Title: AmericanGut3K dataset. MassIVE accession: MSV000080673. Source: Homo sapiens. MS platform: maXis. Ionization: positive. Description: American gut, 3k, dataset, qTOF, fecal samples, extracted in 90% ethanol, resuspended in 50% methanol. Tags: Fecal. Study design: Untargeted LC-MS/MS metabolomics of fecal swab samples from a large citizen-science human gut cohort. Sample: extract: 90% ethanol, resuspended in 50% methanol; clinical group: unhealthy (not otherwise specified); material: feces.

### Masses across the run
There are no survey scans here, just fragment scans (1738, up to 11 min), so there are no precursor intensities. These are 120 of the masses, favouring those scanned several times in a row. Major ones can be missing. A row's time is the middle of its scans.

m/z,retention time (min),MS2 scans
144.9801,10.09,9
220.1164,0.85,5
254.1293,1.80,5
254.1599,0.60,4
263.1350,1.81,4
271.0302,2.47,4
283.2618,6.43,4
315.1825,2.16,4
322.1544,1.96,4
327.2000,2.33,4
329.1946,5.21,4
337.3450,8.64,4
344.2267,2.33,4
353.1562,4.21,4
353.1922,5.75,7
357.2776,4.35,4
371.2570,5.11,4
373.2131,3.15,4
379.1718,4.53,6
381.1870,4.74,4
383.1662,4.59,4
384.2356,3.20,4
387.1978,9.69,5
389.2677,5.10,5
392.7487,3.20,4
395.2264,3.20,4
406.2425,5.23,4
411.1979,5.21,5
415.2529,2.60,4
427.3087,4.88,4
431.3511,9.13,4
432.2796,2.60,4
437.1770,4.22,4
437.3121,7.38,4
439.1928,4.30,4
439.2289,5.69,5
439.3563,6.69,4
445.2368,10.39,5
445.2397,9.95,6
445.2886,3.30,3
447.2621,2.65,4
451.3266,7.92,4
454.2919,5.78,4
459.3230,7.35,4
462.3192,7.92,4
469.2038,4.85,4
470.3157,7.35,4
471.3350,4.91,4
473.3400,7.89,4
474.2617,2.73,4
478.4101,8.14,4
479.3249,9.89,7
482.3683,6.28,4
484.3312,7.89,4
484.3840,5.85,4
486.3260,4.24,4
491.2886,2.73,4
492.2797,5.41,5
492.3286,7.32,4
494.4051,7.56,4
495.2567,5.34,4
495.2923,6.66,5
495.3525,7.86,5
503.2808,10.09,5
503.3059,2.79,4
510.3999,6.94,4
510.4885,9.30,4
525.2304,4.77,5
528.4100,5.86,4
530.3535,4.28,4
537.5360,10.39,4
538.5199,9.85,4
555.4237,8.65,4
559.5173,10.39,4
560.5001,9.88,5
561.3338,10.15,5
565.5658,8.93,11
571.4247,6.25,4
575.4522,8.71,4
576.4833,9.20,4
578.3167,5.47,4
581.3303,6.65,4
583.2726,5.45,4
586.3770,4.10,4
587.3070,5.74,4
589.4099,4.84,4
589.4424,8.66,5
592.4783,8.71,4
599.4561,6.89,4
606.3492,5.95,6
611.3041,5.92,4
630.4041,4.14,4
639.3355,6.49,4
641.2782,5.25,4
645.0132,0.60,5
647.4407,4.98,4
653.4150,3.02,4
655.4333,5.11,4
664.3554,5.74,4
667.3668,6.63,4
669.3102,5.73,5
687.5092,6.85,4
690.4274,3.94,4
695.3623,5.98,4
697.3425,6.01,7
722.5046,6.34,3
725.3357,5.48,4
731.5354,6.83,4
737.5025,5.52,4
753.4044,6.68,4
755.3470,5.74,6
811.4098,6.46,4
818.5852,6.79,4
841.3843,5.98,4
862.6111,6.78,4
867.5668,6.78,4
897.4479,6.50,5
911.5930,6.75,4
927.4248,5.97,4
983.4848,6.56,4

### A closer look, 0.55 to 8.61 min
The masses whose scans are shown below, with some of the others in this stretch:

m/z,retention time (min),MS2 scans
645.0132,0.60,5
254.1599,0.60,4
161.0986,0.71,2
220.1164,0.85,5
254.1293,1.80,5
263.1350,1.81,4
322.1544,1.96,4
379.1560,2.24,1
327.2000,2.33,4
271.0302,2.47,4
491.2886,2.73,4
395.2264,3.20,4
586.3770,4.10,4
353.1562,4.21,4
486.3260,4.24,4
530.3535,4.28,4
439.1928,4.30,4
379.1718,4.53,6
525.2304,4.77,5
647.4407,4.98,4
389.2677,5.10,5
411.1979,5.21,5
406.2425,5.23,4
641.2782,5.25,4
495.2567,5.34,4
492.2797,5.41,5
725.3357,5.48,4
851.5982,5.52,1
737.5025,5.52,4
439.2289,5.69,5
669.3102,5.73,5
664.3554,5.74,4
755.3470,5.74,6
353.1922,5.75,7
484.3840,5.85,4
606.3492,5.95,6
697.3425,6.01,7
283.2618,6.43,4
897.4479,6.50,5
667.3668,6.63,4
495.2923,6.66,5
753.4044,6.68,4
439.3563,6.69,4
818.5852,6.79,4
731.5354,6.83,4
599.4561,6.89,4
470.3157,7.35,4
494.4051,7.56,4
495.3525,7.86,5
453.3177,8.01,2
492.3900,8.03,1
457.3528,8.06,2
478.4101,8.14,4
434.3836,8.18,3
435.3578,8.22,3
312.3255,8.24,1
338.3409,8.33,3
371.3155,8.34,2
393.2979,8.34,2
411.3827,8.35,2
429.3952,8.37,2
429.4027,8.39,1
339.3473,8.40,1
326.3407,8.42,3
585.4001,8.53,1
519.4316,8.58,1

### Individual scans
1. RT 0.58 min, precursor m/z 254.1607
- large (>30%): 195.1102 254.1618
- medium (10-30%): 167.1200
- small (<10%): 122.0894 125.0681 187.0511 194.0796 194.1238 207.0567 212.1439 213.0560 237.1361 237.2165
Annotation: Tentative composition C11H20N5O2+. A better scan would help confirm this.

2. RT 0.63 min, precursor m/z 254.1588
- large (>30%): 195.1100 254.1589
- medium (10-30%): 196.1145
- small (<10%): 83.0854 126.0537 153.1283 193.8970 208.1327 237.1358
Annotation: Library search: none. Tentative formulas, best first: C10H24NO6+, score 0.50. By mass alone: 83.0854 C6H11+.

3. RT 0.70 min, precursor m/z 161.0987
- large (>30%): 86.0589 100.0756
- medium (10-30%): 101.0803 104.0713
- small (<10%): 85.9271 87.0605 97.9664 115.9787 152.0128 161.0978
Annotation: Tentative composition C8H17OS+. A better scan would help confirm this. Some main peaks are unassigned, so the spectrum may be mixed.

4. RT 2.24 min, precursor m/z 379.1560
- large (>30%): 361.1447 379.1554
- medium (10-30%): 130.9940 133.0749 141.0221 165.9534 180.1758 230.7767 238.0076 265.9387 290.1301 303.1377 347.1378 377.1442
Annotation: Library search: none. No confident formula. Mass differences fit H2O to 361.1447.

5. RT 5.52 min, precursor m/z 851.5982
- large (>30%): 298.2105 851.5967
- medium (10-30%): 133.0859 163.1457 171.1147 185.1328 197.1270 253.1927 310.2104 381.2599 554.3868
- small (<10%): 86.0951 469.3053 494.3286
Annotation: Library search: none. No confident formula.

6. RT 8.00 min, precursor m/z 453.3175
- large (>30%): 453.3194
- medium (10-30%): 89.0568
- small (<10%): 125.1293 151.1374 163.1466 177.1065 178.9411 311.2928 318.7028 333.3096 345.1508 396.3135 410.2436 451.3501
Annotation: Tentative composition C26H45O6+. A better scan would help confirm this.

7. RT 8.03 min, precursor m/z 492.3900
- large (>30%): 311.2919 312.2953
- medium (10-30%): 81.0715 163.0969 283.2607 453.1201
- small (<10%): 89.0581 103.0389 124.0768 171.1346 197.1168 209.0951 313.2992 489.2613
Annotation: Tentative composition C26H54NO7+. A better scan would help confirm this. Estimated probability 0.78.
Peak assignments: 103.0389 = C4H7O3+; 163.0969 = C7H15O4+; 197.1168 = C11H17O3+; 311.2919 = C20H39O2+

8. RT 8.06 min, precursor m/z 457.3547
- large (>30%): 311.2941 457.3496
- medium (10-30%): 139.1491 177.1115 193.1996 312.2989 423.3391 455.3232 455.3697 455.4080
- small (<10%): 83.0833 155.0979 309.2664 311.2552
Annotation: Tentative composition C26H49O6+. A better scan would help confirm this. Estimated probability 0.83.
Peak assignments: 311.2941 = C20H39O2+; 457.3496 = C26H49O6+ precursor

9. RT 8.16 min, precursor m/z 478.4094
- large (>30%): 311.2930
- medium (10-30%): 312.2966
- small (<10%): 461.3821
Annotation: Composition C26H56NO6+; not identified further. Some main peaks are unassigned, so the spectrum may be mixed.

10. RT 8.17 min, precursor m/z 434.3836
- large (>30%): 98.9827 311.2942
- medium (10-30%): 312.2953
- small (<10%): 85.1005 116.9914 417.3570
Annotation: Composition C24H52NO5+; not identified further. Some main peaks are unassigned, so the spectrum may be mixed.

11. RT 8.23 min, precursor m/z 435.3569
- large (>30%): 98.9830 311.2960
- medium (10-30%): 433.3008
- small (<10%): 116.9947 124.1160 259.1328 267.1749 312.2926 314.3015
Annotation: Tentatively Tris(2-ethylhexyl)phosphate, CCCCC(CC)COP(=O)(OCC(CC)CCCC)OCC(CC)CCCC (C24H51O4P, [M+H]+). A better scan would help confirm this. Estimated probability 0.52.
Peak assignments: 98.9830 = H4O4P+
Ranked candidates for C24H51O4P [M+H]+: 52% Tris(2-ethylhexyl)phosphate, CCCCC(CC)COP(=O)(OCC(CC)CCCC)OCC(CC)CCCC; 6% dodecyl dihexyl phosphate, CCCCCCCCCCCCOP(=O)(OCCCCCC)OCCCCCC; 4% trioctyl phosphate, CCCCCCCCOP(=O)(OCCCCCCCC)OCCCCCCCC; 38% not listed

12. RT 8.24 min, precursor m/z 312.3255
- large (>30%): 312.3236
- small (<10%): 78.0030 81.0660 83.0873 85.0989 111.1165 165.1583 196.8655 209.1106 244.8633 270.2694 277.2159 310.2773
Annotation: Composition C20H42NO+; not identified further. A better scan would help confirm this.

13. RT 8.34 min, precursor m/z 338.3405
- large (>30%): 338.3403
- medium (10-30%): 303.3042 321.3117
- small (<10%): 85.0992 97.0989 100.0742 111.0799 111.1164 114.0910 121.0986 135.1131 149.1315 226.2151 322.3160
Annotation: Composition C22H44NO+; not identified further.

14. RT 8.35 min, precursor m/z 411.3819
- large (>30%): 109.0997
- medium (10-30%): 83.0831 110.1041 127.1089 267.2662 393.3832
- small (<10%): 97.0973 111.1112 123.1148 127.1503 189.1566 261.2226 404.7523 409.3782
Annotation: Composition C26H51O3+; not identified further. A better scan would help confirm this.

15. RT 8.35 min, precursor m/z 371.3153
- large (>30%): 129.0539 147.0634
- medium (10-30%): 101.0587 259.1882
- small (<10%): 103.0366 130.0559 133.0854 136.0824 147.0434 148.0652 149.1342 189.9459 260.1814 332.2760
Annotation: Composition C22H43O4+; not identified further. A better scan would help confirm this. Estimated probability 0.97.
Peak assignments: 101.0587 = C5H9O2+; 129.0539 = C6H9O3+; 259.1882 = C14H27O4+

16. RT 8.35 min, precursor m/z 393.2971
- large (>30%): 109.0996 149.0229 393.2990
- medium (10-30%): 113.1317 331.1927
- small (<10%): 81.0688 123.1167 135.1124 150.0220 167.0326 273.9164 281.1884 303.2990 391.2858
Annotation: Tentative composition C24H41O4+. A better scan would help confirm this.

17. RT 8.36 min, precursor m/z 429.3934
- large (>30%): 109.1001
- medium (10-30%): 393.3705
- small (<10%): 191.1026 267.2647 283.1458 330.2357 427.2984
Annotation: Tentative composition C26H53O4+. A better scan would help confirm this. Estimated probability 0.81.
Peak assignments: 109.1001 = C8H13+; 393.3705 = C26H49O2+ (loss of 2 H2O)

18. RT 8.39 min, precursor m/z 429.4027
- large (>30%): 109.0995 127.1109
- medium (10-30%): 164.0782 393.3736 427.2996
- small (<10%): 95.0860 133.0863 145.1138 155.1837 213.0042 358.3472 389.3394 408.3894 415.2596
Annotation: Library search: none. No confident formula. By mass alone: 95.0860 C7H11+.

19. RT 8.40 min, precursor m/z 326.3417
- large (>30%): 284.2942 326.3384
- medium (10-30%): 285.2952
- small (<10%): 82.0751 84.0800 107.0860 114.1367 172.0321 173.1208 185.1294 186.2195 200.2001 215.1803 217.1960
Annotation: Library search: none. Tentative formulas, best first: C21H44NO+, score 0.34. Mass differences fit C3H6 to 284.2942. By mass alone: 107.0860 C8H11+, 84.0800 C5H10N+.

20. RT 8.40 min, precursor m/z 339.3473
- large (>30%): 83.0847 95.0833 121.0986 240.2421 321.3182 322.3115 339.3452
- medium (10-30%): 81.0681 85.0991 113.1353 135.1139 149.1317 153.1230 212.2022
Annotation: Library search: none. No confident formula. By mass alone: 83.0847 C6H11+.

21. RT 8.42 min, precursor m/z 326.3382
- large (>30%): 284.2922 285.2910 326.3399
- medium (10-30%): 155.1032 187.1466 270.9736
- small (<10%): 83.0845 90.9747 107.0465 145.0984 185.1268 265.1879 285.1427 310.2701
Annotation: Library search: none. No confident formula. Mass differences fit C3H6 to 284.2922. By mass alone: 83.0845 C6H11+.

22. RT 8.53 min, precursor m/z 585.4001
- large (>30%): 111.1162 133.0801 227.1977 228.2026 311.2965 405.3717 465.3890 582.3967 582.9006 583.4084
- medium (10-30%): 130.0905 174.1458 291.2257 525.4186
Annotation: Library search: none. No confident formula. By mass alone: 111.1162 C8H15+.

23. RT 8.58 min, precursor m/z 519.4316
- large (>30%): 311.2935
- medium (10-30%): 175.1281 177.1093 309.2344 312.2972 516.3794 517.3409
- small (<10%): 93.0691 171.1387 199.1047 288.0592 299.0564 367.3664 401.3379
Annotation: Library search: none. No confident formula. By mass alone: 171.1387 C10H19O2+, 93.0691 C7H9+.

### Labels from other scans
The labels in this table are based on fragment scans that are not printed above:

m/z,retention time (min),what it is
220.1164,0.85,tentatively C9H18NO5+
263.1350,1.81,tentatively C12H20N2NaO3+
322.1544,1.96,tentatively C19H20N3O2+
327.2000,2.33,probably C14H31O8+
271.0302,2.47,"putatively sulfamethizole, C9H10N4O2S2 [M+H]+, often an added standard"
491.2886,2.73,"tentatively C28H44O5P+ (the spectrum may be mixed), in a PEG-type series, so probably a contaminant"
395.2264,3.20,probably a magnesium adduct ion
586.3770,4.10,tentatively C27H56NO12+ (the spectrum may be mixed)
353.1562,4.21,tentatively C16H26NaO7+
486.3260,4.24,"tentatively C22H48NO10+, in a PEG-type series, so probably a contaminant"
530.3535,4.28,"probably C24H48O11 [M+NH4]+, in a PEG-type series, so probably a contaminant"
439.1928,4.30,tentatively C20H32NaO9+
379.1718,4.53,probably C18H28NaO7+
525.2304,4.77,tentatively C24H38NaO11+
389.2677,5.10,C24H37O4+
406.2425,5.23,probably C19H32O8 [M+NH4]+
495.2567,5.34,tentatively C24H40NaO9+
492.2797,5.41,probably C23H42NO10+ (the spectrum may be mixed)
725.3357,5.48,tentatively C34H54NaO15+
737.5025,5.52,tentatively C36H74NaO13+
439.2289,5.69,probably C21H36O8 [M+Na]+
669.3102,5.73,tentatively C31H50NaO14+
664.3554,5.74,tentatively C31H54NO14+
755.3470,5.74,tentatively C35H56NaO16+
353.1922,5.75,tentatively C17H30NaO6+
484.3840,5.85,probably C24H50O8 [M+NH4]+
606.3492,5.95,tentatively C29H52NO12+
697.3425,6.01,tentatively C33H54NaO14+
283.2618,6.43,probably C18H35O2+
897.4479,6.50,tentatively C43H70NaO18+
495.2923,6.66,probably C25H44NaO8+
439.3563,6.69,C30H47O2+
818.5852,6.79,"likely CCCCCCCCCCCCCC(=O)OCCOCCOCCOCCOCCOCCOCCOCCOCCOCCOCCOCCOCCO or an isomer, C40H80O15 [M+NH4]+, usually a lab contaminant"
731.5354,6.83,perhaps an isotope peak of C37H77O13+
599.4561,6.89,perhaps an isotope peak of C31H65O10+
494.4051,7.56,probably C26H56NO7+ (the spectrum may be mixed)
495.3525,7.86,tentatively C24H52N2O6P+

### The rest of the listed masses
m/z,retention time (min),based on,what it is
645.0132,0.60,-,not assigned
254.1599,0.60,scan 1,tentatively C11H20N5O2+
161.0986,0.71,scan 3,tentatively C8H17OS+ (the spectrum may be mixed)
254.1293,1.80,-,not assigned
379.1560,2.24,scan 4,not assigned
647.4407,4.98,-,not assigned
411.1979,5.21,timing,probably [M+Na]+ of the molecule that gives 406.2425 (C19H32O8)
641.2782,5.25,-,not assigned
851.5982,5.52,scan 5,not assigned
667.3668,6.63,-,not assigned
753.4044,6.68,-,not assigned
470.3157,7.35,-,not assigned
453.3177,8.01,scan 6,tentatively C26H45O6+
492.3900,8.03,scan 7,tentatively C26H54NO7+
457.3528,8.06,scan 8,tentatively C26H49O6+
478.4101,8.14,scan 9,probably C26H56NO6+ (the spectrum may be mixed)
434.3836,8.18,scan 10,probably C24H52NO5+ (the spectrum may be mixed)
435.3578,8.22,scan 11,"tentatively Tris(2-ethylhexyl)phosphate, C24H51O4P [M+H]+, usually a lab contaminant"
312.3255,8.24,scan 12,probably C20H42NO+
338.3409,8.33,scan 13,probably C22H44NO+
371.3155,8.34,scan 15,probably C22H43O4+
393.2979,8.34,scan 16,tentatively C24H41O4+
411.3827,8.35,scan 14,probably C26H51O3+
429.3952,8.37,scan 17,tentatively C26H53O4+
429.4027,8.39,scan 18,not assigned
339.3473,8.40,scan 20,not assigned
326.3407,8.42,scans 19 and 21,not assigned
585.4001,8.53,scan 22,not assigned
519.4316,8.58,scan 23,not assigned

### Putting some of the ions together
- At 5.23 min, 2 masses probably come from one molecule, C19H32O8: 406.2425 [M+NH4]+ and 411.1979 [M+Na]+.